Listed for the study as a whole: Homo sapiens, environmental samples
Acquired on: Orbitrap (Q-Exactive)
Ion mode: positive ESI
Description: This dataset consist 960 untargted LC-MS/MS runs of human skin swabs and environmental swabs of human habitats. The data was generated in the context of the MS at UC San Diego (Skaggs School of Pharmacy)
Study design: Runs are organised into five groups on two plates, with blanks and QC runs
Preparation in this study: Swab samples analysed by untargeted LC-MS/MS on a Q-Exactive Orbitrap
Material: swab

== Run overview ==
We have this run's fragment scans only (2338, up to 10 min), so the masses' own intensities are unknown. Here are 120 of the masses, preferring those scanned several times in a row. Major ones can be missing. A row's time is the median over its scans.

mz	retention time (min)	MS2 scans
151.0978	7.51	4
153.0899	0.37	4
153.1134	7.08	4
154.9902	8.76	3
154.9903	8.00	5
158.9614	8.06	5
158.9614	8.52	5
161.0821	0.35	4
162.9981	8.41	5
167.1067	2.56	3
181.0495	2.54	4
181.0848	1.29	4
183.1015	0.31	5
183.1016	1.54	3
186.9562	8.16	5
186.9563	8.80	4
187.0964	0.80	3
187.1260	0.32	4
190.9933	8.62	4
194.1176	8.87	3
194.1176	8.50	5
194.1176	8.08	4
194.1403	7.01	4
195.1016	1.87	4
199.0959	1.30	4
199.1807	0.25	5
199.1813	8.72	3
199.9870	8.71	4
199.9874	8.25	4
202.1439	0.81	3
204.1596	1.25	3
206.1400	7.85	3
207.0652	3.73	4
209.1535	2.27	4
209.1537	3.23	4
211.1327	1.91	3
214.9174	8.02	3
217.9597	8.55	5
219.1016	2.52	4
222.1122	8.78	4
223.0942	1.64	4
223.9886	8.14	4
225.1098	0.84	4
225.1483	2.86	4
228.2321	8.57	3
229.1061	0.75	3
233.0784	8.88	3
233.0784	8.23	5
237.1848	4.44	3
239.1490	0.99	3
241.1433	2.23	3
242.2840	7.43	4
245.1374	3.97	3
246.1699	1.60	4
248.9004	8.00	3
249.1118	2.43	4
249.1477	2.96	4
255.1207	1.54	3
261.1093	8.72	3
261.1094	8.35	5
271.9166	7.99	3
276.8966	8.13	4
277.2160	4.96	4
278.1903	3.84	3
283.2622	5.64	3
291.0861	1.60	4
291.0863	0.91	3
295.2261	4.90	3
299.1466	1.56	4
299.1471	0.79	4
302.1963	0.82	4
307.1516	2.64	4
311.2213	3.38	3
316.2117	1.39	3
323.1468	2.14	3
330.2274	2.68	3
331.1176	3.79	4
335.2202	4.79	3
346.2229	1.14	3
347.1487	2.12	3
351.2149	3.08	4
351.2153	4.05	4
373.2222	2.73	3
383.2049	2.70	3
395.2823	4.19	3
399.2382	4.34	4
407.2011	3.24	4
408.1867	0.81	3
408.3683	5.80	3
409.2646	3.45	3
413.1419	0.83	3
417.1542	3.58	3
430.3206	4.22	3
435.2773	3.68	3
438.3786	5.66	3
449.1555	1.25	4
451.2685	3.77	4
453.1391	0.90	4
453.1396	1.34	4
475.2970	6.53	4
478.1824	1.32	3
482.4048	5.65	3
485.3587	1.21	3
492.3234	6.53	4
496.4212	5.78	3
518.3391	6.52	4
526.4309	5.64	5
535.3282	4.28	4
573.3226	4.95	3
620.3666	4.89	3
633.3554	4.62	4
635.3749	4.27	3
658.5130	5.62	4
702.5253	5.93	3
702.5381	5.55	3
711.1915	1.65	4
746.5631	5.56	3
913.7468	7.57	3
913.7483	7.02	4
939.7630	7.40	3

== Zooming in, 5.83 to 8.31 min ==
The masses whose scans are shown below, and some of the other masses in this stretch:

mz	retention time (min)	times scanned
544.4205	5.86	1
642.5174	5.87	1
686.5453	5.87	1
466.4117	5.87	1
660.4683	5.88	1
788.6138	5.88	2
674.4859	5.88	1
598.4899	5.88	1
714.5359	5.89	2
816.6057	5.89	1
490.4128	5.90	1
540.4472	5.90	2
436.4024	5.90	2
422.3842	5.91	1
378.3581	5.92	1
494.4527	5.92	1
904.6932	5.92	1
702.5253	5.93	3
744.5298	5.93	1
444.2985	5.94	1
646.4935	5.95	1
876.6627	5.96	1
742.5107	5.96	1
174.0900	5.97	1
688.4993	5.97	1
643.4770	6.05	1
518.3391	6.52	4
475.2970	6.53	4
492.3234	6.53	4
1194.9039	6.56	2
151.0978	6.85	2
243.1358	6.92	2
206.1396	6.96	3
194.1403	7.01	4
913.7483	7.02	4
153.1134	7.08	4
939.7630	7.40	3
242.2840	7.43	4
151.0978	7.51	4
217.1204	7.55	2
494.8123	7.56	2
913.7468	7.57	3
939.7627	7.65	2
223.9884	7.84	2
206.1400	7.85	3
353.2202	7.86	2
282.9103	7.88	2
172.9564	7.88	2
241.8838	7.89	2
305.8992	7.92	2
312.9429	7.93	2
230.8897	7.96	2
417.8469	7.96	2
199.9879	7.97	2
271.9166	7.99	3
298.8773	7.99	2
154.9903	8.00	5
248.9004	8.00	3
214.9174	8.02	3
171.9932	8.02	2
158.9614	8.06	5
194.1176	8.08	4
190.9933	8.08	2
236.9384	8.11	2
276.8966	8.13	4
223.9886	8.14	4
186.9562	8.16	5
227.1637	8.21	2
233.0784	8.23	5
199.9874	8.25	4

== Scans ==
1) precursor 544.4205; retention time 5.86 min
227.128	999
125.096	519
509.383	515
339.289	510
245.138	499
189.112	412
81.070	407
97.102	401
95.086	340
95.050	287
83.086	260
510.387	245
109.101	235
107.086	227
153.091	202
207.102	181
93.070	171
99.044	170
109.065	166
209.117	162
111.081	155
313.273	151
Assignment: Best ion formula, uncertain: C30H58NO7+.
Annotated peaks:
  81.070 C6H9+
  83.086 C6H11+
  93.070 C7H9+
  95.050 C6H7O+
  95.086 C7H11+
  97.102 C7H13+
  99.044 C5H7O2+
  107.086 C8H11+
  109.065 C7H9O+
  109.101 C8H13+
  111.081 C7H11O+
  189.112 C9H17O4+
  207.102 C12H15O3+
  209.117 C12H17O3+
  227.128 C12H19O4+
  245.138 C12H21O5+
  313.273 C19H37O3+
  339.289 C21H39O3+
  509.383 C30H53O6+ (H2O + NH3 lost)

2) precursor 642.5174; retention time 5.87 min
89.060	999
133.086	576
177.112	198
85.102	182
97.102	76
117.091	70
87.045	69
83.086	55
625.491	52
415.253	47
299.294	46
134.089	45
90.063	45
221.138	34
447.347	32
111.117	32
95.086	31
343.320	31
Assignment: Tentatively CCCCCCCCCCCCCCCOCCOCCOCCOCCOCCOCCOCCOCCOCCO or a related isomer (C33H68O10, [M+NH4]+). Likely class: Organooxygen compounds.
Annotated peaks:
  83.086 C6H11+
  85.102 C6H13+
  87.045 C4H7O2+
  89.060 C4H9O2+
  97.102 C7H13+
  117.091 C6H13O2+
  177.112 C8H17O4+
  299.294 C19H39O2+
  415.253 C18H39O10+
  625.491 C33H69O10+ (NH3 lost)

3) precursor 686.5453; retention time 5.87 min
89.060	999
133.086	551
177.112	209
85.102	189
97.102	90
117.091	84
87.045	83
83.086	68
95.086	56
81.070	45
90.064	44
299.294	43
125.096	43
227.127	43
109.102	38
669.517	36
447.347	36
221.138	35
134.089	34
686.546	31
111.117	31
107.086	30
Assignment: Tentatively CCCCCCCCCCCCCCCOCCOCCOCCOCCOCCOCCOCCOCCOCCOCCO or a related isomer (C35H72O11, [M+NH4]+). Likely class: Organooxygen compounds. This scan alone may not settle the call.
Annotated peaks:
  81.070 C6H9+
  83.086 C6H11+
  85.102 C6H13+
  87.045 C4H7O2+
  89.060 C4H9O2+
  95.086 C7H11+
  97.102 C7H13+
  117.091 C6H13O2+
  177.112 C8H17O4+
  227.127 C12H19O4+
  299.294 C19H39O2+
  686.546 C35H76NO11+ (precursor)

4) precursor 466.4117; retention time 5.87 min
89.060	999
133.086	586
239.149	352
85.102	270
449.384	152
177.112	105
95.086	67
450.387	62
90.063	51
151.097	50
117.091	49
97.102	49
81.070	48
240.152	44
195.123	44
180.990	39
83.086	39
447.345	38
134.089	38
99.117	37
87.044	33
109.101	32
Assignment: Tentatively CCCCCCCCCCCCCCCOCCOCCOCCOCCOCCO or a related isomer (C25H52O6, [M+NH4]+). Likely class: Organooxygen compounds.
Annotated peaks:
  81.070 C6H9+
  85.102 C6H13+
  95.086 C7H11+
  97.102 C7H13+
  117.091 C6H13O2+
  151.097 C6H15O4+
  195.123 C8H19O5+
  239.149 C10H23O6+
  449.384 C25H53O6+ (NH3 lost)

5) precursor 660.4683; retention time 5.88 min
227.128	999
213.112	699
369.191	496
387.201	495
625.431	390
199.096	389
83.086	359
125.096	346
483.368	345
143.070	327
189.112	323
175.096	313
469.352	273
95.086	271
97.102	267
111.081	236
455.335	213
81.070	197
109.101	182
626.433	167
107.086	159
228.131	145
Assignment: Best ion formula, uncertain: C35H66NO10+.
Annotated peaks:
  81.070 C6H9+
  83.086 C6H11+
  95.086 C7H11+
  97.102 C7H13+
  107.086 C8H11+
  109.101 C8H13+
  111.081 C7H11O+
  143.070 C7H11O3+
  175.096 C8H15O4+
  189.112 C9H17O4+
  199.096 C10H15O4+
  213.112 C11H17O4+
  227.128 C12H19O4+
  387.201 C19H31O8+
  455.335 C26H47O6+
  469.352 C27H49O6+ (C8H17NO4 lost)
  483.368 C28H51O6+ (C7H15NO4 lost)
  625.431 C35H61O9+ (H2O + NH3 lost)

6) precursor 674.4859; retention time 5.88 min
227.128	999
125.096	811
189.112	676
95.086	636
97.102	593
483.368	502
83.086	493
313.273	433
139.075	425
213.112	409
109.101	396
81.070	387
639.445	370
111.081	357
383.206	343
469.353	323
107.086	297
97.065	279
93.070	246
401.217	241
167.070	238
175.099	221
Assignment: Best ion formula, uncertain: C36H68NO10+. This scan alone may not settle the call.
Annotated peaks:
  81.070 C6H9+
  83.086 C6H11+
  93.070 C7H9+
  95.086 C7H11+
  97.065 C6H9O+
  97.102 C7H13+
  107.086 C8H11+
  109.101 C8H13+
  111.081 C7H11O+
  139.075 C8H11O2+
  167.070 C9H11O3+
  175.099 C11H13NO+•
  189.112 C9H17O4+
  213.112 C11H17O4+
  227.128 C12H19O4+
  313.273 C19H37O3+
  401.217 C20H33O8+
  469.353 C27H49O6+
  483.368 C28H51O6+ (C8H17NO4 lost)
  639.445 C36H63O9+ (H2O + NH3 lost)

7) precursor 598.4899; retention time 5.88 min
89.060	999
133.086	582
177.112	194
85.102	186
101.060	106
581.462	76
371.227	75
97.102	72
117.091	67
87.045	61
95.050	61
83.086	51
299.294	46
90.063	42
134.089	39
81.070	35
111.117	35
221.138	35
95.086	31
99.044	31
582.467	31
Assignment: Tentatively CCCCCCCCCCCCCCCOCCOCCOCCOCCOCCOCCOCCOCCO or a related isomer (C31H64O9, [M+NH4]+). Likely class: Organooxygen compounds.
Annotated peaks:
  83.086 C6H11+
  85.102 C6H13+
  87.045 C4H7O2+
  95.050 C6H7O+
  97.102 C7H13+
  101.060 C5H9O2+
  117.091 C6H13O2+
  299.294 C19H39O2+
  371.227 C16H35O9+
  581.462 C31H65O9+ (NH3 lost)

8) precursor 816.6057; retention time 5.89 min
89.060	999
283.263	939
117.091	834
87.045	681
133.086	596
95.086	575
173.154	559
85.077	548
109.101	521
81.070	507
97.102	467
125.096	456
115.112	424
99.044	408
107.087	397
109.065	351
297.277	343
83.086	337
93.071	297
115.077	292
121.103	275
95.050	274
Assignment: Best ion formula, uncertain: C41H86NO14+. This scan alone may not settle the call.
Annotated peaks:
  81.070 C6H9+
  83.086 C6H11+
  87.045 C4H7O2+
  89.060 C4H9O2+
  95.086 C7H11+
  97.102 C7H13+
  99.044 C5H7O2+
  109.065 C7H9O+
  109.101 C8H13+
  115.112 C7H15O+
  117.091 C6H13O2+
  173.154 C10H21O2+
  283.263 C18H35O2+
  297.277 C19H37O2+

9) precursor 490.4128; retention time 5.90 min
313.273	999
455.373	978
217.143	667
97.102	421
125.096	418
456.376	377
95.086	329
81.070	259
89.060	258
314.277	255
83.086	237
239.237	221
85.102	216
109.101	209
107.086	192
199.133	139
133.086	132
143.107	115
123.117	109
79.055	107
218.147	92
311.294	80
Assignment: Best ion formula, uncertain: C27H56NO6+.
Annotated peaks:
  79.055 C6H7+
  81.070 C6H9+
  83.086 C6H11+
  85.102 C6H13+
  95.086 C7H11+
  97.102 C7H13+
  107.086 C8H11+
  109.101 C8H13+
  123.117 C9H15+
  143.107 C8H15O2+
  199.133 C11H19O3+
  217.143 C11H21O4+
  239.237 C16H31O+
  311.294 C20H39O2+ (C7H17NO4 lost)
  313.273 C19H37O3+ (C8H19NO3 lost)
  455.373 C27H51O5+ (H2O + NH3 lost)

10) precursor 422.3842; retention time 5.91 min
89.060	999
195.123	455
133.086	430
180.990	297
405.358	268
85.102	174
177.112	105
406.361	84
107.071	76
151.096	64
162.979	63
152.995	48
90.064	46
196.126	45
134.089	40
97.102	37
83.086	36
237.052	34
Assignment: Tentatively 2-[2-[2-(2-pentadecoxyethoxy)ethoxy]ethoxy]ethanol, CCCCCCCCCCCCCCCOCCOCCOCCOCCO or a related isomer (C23H48O5, [M+NH4]+). Likely class: Organooxygen compounds.
Annotated peaks:
  85.102 C6H13+
  107.071 C4H11O3+
  151.096 C6H15O4+
  195.123 C8H19O5+
  405.358 C23H49O5+ (NH3 lost)

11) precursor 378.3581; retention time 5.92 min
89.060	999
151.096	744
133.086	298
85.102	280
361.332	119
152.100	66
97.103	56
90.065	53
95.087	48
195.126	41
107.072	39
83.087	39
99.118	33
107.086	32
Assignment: Tentatively 2-[2-(2-pentadecoxyethoxy)ethoxy]ethanol, CCCCCCCCCCCCCCCOCCOCCOCCO or a related isomer (C21H44O4, [M+NH4]+). Likely class: Organooxygen compounds.
Annotated peaks:
  85.102 C6H13+
  151.096 C6H15O4+
  361.332 C21H45O4+ (NH3 lost)

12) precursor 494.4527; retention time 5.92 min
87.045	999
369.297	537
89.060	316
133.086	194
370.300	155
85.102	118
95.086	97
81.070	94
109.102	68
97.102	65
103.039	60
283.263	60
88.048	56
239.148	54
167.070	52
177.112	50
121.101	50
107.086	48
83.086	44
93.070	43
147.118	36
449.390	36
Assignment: By mass alone: 109.102 C8H13+, 103.039 C4H7O3+, 97.102 C7H13+, 95.086 C7H11+, 89.060 C4H9O2+, 87.045 C4H7O2+, 85.102 C6H13+, 81.070 C6H9+.

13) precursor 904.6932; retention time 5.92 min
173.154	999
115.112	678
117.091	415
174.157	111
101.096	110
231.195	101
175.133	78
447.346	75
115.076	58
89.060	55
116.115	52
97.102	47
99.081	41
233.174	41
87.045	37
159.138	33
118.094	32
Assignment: Best ion formula, uncertain: C46H98NO15+. Likely class: Organooxygen compounds.
Ranked candidates for C46H94O15 [M+NH4]+:
  0.43 CCCCOCC(C)OCC(C)OCC(C)OCC(C)OCC(C)OCC(C)OCC(C)OCC(C)OCC(C)OCC(C)OCC(C)OCC(C)OCC(C)OCC(C)O
  0.09 CCCCOC(C)COC(C)COC(C)COC(C)COC(C)COC(C)COC(C)COC(C)COC(C)COC(C)COC(C)COC(C)COC(C)COC(C)CO
  0.48 something else
Annotated peaks:
  89.060 C4H9O2+
  97.102 C7H13+
  99.081 C6H11O+
  101.096 C6H13O+
  115.076 C6H11O2+
  115.112 C7H15O+
  117.091 C6H13O2+
  173.154 C10H21O2+
  175.133 C9H19O3+
  231.195 C13H27O3+
  233.174 C12H25O4+
  447.346 C28H47O4+

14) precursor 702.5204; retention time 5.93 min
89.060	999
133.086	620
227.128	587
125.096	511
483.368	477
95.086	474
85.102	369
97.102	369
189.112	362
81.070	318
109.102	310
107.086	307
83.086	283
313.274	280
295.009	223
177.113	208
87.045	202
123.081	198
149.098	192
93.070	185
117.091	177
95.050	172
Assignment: By mass alone: 117.091 C6H13O2+, 109.102 C8H13+, 107.086 C8H11+, 97.102 C7H13+, 95.086 C7H11+, 95.050 C6H7O+, 93.070 C7H9+, 89.060 C4H9O2+, 87.045 C4H7O2+, 85.102 C6H13+, 83.086 C6H11+, 81.070 C6H9+.

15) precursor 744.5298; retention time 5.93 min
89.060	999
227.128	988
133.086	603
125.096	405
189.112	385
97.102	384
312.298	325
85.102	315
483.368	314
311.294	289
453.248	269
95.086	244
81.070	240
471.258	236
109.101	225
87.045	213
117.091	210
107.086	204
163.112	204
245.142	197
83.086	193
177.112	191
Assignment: By mass alone: 117.091 C6H13O2+, 109.101 C8H13+, 107.086 C8H11+, 97.102 C7H13+, 95.086 C7H11+, 89.060 C4H9O2+, 87.045 C4H7O2+, 85.102 C6H13+, 83.086 C6H11+, 81.070 C6H9+.

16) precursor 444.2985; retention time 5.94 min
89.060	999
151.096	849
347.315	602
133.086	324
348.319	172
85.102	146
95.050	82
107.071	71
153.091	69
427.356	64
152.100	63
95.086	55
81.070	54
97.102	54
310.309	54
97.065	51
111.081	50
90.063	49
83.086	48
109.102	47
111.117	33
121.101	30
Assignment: [M+NH4]+ of C20H42O7S; probably 2-[2-(2-tetradecoxyethoxy)ethoxy]ethyl hydrogen sulfate, CCCCCCCCCCCCCCOCCOCCOCCOS(=O)(=O)O or a near isomer. Likely class: Organic sulfuric acids and derivatives.
Annotated peaks:
  81.070 C6H9+
  83.086 C6H11+
  85.102 C6H13+
  89.060 C4H9O2+
  95.050 C6H7O+
  95.086 C7H11+
  97.065 C6H9O+
  97.102 C7H13+
  107.071 C4H11O3+
  109.102 C8H13+
  111.081 C7H11O+
  151.096 C6H15O4+
  347.315 C20H43O4+ (H3NO3S lost)

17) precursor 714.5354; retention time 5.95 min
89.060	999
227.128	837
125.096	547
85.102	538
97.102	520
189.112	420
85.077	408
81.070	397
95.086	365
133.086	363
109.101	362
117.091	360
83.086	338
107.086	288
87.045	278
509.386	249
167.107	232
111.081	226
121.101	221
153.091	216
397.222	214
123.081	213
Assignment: Best ion formula, uncertain: C36H76NO12+. Another ion of the same compound would help confirm this.
Annotated peaks:
  81.070 C6H9+
  83.086 C6H11+
  85.102 C6H13+
  87.045 C4H7O2+
  89.060 C4H9O2+
  95.086 C7H11+
  97.102 C7H13+
  107.086 C8H11+
  109.101 C8H13+
  111.081 C7H11O+
  117.091 C6H13O2+
  167.107 C10H15O2+
  189.112 C9H17O4+
  227.128 C12H19O4+

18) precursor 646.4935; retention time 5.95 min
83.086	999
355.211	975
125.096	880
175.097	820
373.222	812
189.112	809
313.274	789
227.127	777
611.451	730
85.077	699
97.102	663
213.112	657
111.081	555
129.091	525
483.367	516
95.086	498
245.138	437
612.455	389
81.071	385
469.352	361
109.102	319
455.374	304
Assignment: By mass alone: 111.081 C7H11O+, 109.102 C8H13+, 97.102 C7H13+, 95.086 C7H11+, 85.077 C4H9N2+, 83.086 C6H11+, 81.071 C6H9+.

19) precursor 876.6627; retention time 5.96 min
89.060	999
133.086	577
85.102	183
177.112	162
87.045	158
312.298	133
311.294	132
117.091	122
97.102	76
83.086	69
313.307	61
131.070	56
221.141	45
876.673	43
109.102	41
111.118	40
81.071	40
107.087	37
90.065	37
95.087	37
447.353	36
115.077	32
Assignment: Tentatively CCCCCCCCCCCCCCCCOCCOCCOCCOCCOCCOCCOCCOCCOCCOCCOCCOCCOCCOCCO or a related isomer (C44H90O15, [M+NH4]+). Likely class: Organooxygen compounds.
Ranked candidates for C44H90O15 [M+NH4]+:
  0.43 CCCCCCCCCCCCCCCCOCCOCCOCCOCCOCCOCCOCCOCCOCCOCCOCCOCCOCCOCCO
  0.57 something else
Annotated peaks:
  83.086 C6H11+
  85.102 C6H13+
  87.045 C4H7O2+
  89.060 C4H9O2+
  97.102 C7H13+
  117.091 C6H13O2+
  131.070 C6H11O3+
  177.112 C8H17O4+
  311.294 C20H39O2+

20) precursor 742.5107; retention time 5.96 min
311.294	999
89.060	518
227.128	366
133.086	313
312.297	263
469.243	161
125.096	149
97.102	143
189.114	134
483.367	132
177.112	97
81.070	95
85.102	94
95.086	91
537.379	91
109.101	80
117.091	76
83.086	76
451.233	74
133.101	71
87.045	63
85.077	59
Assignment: Best ion formula, uncertain: C40H72NO11+.
Ranked candidates for C40H68O11 [M+NH4]+:
  0.18 Abierixin, COC1CC(CC(O)CCC(C)C=C(C)C(=O)O)OC2(OC(C)(C3CCC(C)(C4OC(C5OC(O)(CO)C(C)CC5C)CC4C)O3)CC2C)C1C
  0.14 Nigericin, COC1CC(CC2CCC(C)C(C(C)C(=O)O)O2)OC2(OC(C)(C3CCC(C)(C4OC(C5OC(O)(CO)C(C)CC5C)CC4C)O3)CC2C)C1C
  0.09 CC1CC(C)C(O)(CO)OC1C1CC(C)C(C2(C)CCC(C3(C)CC(C)C4(OC(CC5CCC(C)C(C(C)C(=O)O)O5)CC(CO)C4C)O3)O2)O1
  0.59 something else
Annotated peaks:
  81.070 C6H9+
  83.086 C6H11+
  85.102 C6H13+
  87.045 C4H7O2+
  95.086 C7H11+
  97.102 C7H13+
  109.101 C8H13+
  117.091 C6H13O2+
  189.114 C12H15NO+•
  227.128 C12H19O4+
  311.294 C20H39O2+
  469.243 C24H37O9+
  483.367 C28H51O6+
  537.379 C31H53O7+

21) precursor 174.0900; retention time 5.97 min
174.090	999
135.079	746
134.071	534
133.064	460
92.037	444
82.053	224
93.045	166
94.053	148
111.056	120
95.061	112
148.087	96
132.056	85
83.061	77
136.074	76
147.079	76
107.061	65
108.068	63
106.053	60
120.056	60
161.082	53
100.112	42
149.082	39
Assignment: Precursor loses HCN to 147.079. By mass alone: 107.061 C6H7N2+, 95.061 C5H7N2+.

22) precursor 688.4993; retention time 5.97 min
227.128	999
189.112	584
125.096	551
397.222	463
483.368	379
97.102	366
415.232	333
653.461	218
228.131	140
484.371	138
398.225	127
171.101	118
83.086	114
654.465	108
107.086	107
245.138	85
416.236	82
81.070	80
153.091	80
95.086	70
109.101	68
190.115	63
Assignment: Best ion formula, uncertain: C37H70NO10+.
Annotated peaks:
  81.070 C6H9+
  83.086 C6H11+
  95.086 C7H11+
  97.102 C7H13+
  107.086 C8H11+
  109.101 C8H13+
  171.101 C9H15O3+
  189.112 C9H17O4+
  227.128 C12H19O4+
  245.138 C12H21O5+
  415.232 C21H35O8+
  483.368 C28H51O6+
  653.461 C37H65O9+ (H2O + NH3 lost)

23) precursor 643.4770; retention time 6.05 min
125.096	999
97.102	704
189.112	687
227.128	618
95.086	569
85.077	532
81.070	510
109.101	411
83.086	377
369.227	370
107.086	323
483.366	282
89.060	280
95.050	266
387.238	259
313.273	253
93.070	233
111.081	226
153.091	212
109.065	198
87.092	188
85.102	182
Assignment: C36H67O9+; most likely C36H66O9 as [M+H]+. No structure assigned. This scan alone may not settle the call.
Annotated peaks:
  81.070 C6H9+
  83.086 C6H11+
  93.070 C7H9+
  95.050 C6H7O+
  95.086 C7H11+
  97.102 C7H13+
  107.086 C8H11+
  109.065 C7H9O+
  109.101 C8H13+
  111.081 C7H11O+
  189.112 C9H17O4+
  227.128 C12H19O4+
  313.273 C19H37O3+
  369.227 C20H33O6+
  387.238 C20H35O7+
  483.366 C28H51O6+ (C8H16O3 lost)

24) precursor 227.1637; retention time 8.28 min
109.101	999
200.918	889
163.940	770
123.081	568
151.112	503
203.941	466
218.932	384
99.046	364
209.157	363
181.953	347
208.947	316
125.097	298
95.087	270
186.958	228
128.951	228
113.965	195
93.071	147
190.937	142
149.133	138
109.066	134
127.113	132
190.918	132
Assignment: C13H23O3+; most likely C13H22O3 as [M+H]+. No structure assigned.

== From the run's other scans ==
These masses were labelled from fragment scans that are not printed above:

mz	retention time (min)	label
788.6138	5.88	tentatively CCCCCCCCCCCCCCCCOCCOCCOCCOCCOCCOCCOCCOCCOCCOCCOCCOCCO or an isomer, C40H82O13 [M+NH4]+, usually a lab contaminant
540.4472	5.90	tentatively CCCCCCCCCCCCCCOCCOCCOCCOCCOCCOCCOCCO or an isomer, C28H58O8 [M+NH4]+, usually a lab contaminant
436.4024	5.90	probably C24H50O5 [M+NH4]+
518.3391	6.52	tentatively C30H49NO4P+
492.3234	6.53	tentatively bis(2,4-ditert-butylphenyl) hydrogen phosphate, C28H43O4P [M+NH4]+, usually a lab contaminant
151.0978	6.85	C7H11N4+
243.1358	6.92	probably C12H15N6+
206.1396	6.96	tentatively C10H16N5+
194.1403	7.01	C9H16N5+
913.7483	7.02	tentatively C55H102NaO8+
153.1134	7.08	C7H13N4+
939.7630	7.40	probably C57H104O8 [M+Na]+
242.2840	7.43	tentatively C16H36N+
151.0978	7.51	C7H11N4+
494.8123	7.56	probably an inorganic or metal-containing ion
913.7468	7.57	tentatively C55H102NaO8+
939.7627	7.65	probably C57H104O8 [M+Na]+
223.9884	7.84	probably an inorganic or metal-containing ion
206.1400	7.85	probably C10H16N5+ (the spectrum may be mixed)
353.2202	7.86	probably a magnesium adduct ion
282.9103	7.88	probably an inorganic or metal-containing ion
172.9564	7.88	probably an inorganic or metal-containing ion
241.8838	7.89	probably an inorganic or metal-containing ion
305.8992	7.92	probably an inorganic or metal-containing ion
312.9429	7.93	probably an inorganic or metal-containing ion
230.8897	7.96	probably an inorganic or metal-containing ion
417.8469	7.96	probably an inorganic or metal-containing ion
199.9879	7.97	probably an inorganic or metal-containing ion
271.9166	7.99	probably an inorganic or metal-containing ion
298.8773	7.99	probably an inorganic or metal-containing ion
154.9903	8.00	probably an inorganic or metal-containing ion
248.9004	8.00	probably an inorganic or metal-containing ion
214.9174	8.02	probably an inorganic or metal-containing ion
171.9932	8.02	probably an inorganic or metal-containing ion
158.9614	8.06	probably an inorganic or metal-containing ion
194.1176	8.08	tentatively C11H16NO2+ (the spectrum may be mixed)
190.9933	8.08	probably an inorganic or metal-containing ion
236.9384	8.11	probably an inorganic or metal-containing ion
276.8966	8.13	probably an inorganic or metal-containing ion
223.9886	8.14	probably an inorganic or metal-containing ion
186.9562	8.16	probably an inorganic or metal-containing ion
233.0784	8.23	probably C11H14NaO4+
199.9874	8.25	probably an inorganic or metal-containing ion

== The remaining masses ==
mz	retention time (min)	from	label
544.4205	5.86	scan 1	tentatively C30H58NO7+
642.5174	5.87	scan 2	tentatively CCCCCCCCCCCCCCCOCCOCCOCCOCCOCCOCCOCCOCCOCCO or an isomer, C33H68O10 [M+NH4]+, usually a lab contaminant
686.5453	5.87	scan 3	tentatively CCCCCCCCCCCCCCCOCCOCCOCCOCCOCCOCCOCCOCCOCCOCCO or an isomer, C35H72O11 [M+NH4]+, usually a lab contaminant
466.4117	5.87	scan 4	tentatively CCCCCCCCCCCCCCCOCCOCCOCCOCCOCCO or an isomer, C25H52O6 [M+NH4]+, usually a lab contaminant
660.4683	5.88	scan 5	tentatively C35H66NO10+
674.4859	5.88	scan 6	tentatively C36H68NO10+
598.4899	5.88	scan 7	tentatively CCCCCCCCCCCCCCCOCCOCCOCCOCCOCCOCCOCCOCCO or an isomer, C31H64O9 [M+NH4]+, usually a lab contaminant
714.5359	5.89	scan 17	tentatively C36H76NO12+
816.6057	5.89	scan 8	tentatively C41H86NO14+
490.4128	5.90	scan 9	tentatively C27H56NO6+
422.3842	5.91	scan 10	tentatively 2-[2-[2-(2-pentadecoxyethoxy)ethoxy]ethoxy]ethanol or an isomer, C23H48O5 [M+NH4]+, usually a lab contaminant
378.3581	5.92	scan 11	tentatively 2-[2-(2-pentadecoxyethoxy)ethoxy]ethanol or an isomer, C21H44O4 [M+NH4]+, usually a lab contaminant
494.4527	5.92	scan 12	no label
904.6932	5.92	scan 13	tentatively C46H98NO15+
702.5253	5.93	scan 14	no label
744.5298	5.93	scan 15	no label
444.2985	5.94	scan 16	likely 2-[2-(2-tetradecoxyethoxy)ethoxy]ethyl hydrogen sulfate or an isomer, C20H42O7S [M+NH4]+, usually a lab contaminant
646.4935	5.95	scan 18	no label
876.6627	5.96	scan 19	tentatively CCCCCCCCCCCCCCCCOCCOCCOCCOCCOCCOCCOCCOCCOCCOCCOCCOCCOCCOCCO or an isomer, C44H90O15 [M+NH4]+, usually a lab contaminant
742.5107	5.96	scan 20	tentatively C40H72NO11+
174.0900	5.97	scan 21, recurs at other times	no label (perhaps background, or a peak's tail)
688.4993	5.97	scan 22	tentatively C37H70NO10+
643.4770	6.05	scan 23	probably C36H66O9 [M+H]+
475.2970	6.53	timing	probably [M+H]+ of the molecule that gives 492.3234 (C28H43O4P), usually a lab contaminant
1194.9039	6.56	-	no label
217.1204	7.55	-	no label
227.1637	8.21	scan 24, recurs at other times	probably C13H22O3 [M+H]+ (perhaps background, or a peak's tail)

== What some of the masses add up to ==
- At 6.53 min, 2 masses probably come from one molecule, tentatively bis(2,4-ditert-butylphenyl) hydrogen phosphate (C28H43O4P), usually a lab contaminant: 492.3234 [M+NH4]+ and 475.2970 [M+H]+.